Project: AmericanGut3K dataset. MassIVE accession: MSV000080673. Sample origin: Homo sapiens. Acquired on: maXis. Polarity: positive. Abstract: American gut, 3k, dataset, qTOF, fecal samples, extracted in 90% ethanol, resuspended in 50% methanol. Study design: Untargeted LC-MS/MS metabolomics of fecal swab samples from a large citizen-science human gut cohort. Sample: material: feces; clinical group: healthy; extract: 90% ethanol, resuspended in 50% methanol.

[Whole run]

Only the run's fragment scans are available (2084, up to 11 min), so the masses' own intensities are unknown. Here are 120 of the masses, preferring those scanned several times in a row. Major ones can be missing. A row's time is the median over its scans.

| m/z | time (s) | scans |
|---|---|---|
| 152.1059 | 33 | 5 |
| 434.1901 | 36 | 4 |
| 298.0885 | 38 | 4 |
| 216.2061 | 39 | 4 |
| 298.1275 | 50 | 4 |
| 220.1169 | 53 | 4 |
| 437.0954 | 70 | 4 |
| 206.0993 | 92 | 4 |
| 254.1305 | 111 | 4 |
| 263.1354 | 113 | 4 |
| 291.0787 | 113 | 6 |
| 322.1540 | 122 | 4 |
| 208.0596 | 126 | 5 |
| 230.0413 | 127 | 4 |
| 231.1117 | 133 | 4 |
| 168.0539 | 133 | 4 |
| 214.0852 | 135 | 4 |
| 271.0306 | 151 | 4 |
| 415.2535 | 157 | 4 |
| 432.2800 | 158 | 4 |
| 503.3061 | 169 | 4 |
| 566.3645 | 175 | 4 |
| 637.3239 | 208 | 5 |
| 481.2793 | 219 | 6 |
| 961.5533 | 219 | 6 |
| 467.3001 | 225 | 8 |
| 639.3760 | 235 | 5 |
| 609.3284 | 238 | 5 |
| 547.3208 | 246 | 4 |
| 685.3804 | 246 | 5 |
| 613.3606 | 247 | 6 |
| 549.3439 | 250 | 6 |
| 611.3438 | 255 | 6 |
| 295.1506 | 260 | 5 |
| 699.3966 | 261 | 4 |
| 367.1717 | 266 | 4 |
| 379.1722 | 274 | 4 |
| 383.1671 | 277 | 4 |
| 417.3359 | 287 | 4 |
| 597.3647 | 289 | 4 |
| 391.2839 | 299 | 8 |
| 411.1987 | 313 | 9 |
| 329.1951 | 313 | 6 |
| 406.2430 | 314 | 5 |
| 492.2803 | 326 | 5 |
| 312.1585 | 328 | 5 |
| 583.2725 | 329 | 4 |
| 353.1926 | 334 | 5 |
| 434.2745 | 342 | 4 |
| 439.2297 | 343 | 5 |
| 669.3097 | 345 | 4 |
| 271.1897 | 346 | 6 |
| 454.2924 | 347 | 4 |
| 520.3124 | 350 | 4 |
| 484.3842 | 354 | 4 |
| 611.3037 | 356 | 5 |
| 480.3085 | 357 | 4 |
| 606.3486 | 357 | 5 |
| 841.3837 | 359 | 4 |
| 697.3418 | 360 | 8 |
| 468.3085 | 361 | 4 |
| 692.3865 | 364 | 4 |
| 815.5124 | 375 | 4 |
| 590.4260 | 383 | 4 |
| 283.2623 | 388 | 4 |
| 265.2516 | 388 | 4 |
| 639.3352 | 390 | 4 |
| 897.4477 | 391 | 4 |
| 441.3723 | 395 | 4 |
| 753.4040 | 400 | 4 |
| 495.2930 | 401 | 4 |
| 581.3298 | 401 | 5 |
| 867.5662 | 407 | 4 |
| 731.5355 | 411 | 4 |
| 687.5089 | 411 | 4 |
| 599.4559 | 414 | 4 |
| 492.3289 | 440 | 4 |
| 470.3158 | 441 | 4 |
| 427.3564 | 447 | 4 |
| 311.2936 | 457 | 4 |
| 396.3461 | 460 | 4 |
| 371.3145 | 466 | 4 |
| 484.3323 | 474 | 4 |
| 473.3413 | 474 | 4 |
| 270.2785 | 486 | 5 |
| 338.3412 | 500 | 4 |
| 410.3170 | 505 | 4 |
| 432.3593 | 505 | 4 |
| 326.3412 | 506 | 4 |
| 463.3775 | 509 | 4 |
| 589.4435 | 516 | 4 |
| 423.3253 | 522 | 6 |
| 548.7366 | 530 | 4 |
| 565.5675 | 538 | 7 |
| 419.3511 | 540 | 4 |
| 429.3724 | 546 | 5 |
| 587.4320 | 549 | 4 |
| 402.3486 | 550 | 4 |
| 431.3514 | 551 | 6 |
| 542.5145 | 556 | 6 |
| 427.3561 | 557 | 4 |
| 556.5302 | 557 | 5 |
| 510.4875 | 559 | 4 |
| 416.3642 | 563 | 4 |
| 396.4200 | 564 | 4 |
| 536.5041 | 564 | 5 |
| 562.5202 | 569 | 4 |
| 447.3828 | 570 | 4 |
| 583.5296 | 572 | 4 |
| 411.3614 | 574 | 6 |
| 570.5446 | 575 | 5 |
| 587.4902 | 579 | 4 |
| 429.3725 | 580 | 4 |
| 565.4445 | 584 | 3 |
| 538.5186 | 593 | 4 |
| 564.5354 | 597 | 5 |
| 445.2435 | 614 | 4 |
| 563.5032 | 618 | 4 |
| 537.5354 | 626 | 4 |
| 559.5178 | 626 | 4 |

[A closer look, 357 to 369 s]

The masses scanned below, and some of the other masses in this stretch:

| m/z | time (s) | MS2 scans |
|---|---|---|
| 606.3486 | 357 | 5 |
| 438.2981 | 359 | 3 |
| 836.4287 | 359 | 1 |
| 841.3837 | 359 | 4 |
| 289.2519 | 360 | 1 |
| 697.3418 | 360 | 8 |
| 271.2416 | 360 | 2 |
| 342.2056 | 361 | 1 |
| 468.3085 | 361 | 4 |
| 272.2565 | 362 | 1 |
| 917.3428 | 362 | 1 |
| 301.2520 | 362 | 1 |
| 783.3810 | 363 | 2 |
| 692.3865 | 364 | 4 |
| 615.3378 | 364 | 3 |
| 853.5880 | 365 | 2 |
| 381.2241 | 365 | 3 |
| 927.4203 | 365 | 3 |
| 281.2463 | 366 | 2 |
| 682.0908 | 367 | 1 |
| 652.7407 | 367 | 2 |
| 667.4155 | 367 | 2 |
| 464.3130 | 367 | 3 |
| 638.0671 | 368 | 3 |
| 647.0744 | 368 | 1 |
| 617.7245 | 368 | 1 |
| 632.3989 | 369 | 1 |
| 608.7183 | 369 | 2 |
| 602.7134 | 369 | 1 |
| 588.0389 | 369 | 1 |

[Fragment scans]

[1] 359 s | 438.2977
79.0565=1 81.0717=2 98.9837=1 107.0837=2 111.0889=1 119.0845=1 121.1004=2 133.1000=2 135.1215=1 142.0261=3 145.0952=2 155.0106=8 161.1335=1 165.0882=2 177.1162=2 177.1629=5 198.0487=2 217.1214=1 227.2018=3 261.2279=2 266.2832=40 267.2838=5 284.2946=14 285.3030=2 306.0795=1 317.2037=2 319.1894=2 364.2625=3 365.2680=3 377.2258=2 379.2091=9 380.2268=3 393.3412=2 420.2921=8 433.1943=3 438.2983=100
Likely the lipid LPE O-16:1 (C21H44NO6P, [M+H]+). (p = 0.80).
Fragment ions:
438.2983: C21H45NO6P+ (precursor)
284.2946: C18H38NO+
266.2832: C18H36N+
177.1629: C13H21+
155.0106: C3H8O5P+
142.0261: C2H9NO4P+
133.1000: C10H13+
121.1004: C9H13+

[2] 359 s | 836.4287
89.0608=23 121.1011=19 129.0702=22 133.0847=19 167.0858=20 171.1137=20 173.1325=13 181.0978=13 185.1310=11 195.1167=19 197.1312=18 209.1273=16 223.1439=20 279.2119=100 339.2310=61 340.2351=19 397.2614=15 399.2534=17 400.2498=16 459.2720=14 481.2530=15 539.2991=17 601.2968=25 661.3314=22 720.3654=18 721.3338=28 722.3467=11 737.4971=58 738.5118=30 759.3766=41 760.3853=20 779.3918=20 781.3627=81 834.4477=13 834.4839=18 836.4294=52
Tentative composition C39H66NO18+. This ion alone may not settle the call.

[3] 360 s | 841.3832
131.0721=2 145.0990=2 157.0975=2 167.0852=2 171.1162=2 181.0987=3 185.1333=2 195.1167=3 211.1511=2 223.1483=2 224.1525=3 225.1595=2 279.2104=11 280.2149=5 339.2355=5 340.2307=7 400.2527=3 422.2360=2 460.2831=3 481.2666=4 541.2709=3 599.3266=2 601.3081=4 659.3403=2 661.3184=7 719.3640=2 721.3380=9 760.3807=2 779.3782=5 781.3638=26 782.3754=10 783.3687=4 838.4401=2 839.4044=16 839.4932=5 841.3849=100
Tentative composition C41H54N8NaO10+. This scan alone may not settle the call. (p = 0.78).
Fragment ions:
841.3849: C41H54N8NaO10+ (precursor)
279.2104: C21H27+
223.1483: C17H19+
195.1167: C15H15+
171.1162: C13H15+
167.0852: C13H11+

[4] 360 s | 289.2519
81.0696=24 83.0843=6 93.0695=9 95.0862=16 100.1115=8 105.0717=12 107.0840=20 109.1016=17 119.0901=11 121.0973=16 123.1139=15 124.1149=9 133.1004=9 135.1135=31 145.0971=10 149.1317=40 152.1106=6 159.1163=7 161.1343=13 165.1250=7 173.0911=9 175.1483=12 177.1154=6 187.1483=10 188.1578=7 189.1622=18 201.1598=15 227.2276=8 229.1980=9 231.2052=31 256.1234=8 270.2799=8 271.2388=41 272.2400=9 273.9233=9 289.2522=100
The ion is C20H33O+.

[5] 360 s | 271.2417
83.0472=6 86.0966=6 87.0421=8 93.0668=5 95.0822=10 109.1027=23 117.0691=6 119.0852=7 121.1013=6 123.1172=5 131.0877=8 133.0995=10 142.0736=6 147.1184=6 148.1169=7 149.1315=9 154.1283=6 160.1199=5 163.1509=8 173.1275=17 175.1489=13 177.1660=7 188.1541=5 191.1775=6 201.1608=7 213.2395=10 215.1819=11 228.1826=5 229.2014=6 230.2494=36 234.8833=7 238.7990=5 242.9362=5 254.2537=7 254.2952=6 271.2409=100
Low-mass fragments fit 149.1315 C11H17+, 123.1172 C9H15+, 121.1013 C9H13+, 119.0852 C9H11+, 117.0691 C9H9+.

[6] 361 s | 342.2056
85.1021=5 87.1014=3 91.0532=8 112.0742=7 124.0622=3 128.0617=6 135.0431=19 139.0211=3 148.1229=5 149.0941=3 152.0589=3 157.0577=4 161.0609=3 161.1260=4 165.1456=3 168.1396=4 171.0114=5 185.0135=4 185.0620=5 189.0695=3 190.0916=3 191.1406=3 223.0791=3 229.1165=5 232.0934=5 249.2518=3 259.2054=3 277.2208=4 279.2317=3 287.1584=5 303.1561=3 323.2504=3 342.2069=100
Tentative composition C21H28NO3+.

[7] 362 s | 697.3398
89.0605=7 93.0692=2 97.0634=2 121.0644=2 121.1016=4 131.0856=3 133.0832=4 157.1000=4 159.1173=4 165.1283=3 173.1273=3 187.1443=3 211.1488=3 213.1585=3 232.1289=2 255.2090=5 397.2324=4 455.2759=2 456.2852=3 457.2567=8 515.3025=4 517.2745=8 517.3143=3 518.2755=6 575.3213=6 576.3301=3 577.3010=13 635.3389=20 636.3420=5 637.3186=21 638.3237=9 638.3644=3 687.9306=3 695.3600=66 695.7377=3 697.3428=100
Tentative composition C33H54NaO14+. This scan alone may not settle the call. (p = 0.80).
Fragment ions:
697.3428: C33H54NaO14+ (precursor)
635.3389: C32H52NaO11+ (CH2O3 lost)
577.3010: C31H45O10+
517.2745: C27H42NaO8+
515.3025: C23H47O12+
457.2567: C25H38NaO6+
397.2324: C23H34NaO4+
255.2090: C19H27+
157.1000: C12H13+
131.0856: C10H11+
121.1016: C9H13+

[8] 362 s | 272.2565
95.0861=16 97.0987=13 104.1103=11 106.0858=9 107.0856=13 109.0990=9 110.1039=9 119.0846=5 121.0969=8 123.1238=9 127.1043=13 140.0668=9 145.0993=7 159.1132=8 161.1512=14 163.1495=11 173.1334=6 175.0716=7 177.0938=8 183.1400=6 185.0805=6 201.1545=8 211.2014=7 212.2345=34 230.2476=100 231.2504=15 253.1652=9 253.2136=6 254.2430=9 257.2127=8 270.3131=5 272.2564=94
Tentative composition C16H34NO2+. (p = 0.82).
Fragment ions:
272.2564: C16H34NO2+ (precursor)
230.2476: C14H32NO+ (C2H2O lost)
119.0846: C9H11+
107.0856: C8H11+
106.0858: C4H12NO2+
95.0861: C7H11+

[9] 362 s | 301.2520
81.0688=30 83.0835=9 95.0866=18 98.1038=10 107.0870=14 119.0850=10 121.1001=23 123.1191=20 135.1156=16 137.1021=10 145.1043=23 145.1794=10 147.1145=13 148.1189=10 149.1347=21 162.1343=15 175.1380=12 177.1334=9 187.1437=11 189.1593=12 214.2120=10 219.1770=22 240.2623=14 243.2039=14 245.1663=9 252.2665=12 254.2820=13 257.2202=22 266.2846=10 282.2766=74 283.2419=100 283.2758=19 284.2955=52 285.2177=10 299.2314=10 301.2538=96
Neutral losses: H2O to 283.2419. Low-mass fragments fit 135.1156 C10H15+, 121.1001 C9H13+, 119.0850 C9H11+, 81.0688 C6H9+.

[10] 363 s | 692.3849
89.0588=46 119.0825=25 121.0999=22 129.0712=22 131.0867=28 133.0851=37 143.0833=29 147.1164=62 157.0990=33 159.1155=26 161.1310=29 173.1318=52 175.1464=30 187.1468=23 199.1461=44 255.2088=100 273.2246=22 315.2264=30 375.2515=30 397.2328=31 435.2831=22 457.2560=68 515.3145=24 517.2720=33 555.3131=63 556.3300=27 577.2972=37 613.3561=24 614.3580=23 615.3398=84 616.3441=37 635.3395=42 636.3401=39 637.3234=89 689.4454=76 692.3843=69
Tentative composition C33H58NO14+. This scan alone may not settle the call. (p = 0.78).
Fragment ions:
692.3843: C33H58NO14+ (precursor)
637.3234: C29H51NO14+•
613.3561: C32H53O11+ (CH5NO3 lost)
577.2972: C31H45O10+
556.3300: C25H50NO12+
555.3131: C29H47O10+
375.2515: C23H35O4+
255.2088: C19H27+
199.1461: C15H19+
187.1468: C14H19+
175.1464: C13H19+
173.1318: C13H17+
161.1310: C12H17+
159.1155: C12H15+
147.1164: C11H15+
133.0851: C6H13O3+
121.0999: C9H13+
89.0588: C4H9O2+

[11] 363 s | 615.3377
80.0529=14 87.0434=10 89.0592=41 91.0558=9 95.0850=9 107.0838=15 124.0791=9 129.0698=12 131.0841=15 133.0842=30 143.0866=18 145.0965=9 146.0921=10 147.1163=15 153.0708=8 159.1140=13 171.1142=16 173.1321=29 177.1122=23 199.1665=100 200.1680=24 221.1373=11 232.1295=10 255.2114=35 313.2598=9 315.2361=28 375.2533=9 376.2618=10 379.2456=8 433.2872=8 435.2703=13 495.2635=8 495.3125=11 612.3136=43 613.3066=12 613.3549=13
Tentative composition C31H51O12+. This scan alone may not settle the call.

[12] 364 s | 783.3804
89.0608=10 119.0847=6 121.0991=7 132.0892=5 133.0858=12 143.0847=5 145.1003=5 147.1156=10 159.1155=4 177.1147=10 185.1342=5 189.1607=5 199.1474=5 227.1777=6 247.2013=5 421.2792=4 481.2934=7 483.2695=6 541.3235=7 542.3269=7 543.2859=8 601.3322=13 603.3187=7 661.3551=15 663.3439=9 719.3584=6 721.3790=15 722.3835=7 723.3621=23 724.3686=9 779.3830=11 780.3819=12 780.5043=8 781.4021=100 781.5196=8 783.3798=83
Low-mass fragments fit 147.1156 C11H15+, 145.1003 C11H13+, 133.0858 C6H13O3+, 119.0847 C9H11+.

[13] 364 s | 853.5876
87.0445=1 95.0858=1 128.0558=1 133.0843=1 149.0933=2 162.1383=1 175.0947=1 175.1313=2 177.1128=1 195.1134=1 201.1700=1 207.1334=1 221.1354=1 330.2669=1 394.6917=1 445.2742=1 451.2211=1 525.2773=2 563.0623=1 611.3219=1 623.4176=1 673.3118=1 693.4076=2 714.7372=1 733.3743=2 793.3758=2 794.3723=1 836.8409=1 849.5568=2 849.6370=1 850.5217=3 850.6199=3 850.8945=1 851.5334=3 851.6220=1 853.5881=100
Tentative composition C42H86NaO15+. This ion alone may not settle the call.

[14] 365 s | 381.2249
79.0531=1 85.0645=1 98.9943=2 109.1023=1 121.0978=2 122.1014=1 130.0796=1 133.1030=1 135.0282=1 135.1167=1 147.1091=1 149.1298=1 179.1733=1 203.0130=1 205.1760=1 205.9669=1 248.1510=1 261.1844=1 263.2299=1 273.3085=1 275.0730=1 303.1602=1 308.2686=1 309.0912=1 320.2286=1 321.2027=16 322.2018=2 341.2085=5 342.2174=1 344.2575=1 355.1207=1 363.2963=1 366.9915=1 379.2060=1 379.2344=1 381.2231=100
Tentative composition C19H34NaO6+. This scan alone may not settle the call. (p = 0.78).
Fragment ions:
381.2231: C19H34NaO6+ (precursor)
321.2027: C17H30NaO4+ (C2H4O2 lost)
261.1844: C17H25O2+
135.1167: C10H15+
135.0282: C4H7O5+
85.0645: C5H9O+
79.0531: C6H7+

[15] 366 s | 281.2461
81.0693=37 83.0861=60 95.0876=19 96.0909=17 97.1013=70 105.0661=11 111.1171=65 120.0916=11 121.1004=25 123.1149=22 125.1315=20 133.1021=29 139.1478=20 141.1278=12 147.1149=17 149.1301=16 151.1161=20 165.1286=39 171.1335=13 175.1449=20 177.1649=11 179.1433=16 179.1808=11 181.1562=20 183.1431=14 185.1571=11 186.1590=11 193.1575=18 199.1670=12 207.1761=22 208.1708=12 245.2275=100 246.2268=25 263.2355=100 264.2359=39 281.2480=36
The ion is C18H33O2+. This scan alone may not settle the call.

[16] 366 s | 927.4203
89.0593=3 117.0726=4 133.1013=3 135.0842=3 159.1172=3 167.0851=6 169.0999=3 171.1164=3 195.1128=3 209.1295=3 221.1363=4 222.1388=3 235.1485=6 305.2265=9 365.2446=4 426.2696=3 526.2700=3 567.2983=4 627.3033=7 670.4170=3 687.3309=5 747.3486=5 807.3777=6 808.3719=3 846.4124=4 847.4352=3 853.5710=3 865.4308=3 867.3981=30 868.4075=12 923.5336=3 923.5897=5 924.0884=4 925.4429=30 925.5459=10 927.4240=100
Neutral losses: C2H4O2 to 867.3981. Low-mass fragments fit 171.1164 C13H15+, 169.0999 C13H13+, 159.1172 C12H15+, 133.1013 C10H13+, 89.0593 C4H9O2+.

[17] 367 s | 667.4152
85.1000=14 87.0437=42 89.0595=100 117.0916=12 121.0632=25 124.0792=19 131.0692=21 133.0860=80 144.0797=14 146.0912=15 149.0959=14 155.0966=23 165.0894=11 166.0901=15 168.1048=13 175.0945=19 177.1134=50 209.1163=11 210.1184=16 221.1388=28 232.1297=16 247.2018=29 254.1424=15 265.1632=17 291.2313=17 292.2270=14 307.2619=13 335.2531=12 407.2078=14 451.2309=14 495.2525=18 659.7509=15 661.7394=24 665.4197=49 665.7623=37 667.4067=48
Low-mass fragments fit 149.0959 C10H13O+, 146.0912 C5H12N3O2+, 144.0797 C10H10N+, 133.0860 C6H13O3+, 117.0916 C6H13O2+, 89.0595 C4H9O2+, 87.0437 C4H7O2+, 85.1000 C6H13+.

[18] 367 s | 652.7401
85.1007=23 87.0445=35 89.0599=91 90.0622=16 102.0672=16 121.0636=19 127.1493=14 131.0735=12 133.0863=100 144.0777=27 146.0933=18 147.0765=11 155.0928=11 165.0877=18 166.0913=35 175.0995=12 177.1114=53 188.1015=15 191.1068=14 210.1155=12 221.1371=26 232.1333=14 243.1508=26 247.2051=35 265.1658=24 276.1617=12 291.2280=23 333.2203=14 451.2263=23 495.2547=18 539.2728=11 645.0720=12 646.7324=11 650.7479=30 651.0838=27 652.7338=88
Low-mass fragments fit 133.0863 C6H13O3+, 89.0599 C4H9O2+, 87.0445 C4H7O2+, 85.1007 C6H13+.

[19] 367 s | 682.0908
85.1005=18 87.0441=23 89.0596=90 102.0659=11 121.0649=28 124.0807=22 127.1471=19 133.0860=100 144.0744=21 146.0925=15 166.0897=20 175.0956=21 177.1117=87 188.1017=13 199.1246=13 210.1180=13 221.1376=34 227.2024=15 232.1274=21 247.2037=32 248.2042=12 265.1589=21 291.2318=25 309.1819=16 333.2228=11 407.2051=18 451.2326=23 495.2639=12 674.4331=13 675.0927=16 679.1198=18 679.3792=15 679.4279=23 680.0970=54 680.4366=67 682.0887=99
Low-mass fragments fit 133.0860 C6H13O3+, 127.1471 C9H19+, 121.0649 C8H9O+, 89.0596 C4H9O2+, 87.0441 C4H7O2+, 85.1005 C6H13+.

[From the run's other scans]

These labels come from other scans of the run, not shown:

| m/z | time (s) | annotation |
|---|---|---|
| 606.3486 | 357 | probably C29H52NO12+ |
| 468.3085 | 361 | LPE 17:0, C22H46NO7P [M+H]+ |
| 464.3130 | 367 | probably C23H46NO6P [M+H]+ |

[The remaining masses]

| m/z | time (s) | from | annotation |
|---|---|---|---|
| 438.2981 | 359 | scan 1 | likely LPE O-16:1, C21H44NO6P [M+H]+ |
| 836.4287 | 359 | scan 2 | tentatively C39H66NO18+ |
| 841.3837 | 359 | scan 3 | tentatively C41H54N8NaO10+ |
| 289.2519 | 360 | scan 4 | probably C20H33O+ |
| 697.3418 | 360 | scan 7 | tentatively C33H54NaO14+ |
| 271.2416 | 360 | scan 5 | unknown |
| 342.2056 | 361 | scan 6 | tentatively C21H28NO3+ |
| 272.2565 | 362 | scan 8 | tentatively C16H34NO2+ |
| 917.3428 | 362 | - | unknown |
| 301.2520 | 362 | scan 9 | unknown |
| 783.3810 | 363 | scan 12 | unknown |
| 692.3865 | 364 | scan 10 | tentatively C33H58NO14+ |
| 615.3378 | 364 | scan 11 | tentatively C31H51O12+ |
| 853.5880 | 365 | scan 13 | tentatively C42H86NaO15+ |
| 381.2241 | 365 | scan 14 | tentatively C19H34NaO6+ |
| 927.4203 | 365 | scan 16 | unknown |
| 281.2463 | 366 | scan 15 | probably C18H33O2+ |
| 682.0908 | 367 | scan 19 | unknown |
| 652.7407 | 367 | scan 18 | unknown |
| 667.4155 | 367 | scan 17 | unknown |
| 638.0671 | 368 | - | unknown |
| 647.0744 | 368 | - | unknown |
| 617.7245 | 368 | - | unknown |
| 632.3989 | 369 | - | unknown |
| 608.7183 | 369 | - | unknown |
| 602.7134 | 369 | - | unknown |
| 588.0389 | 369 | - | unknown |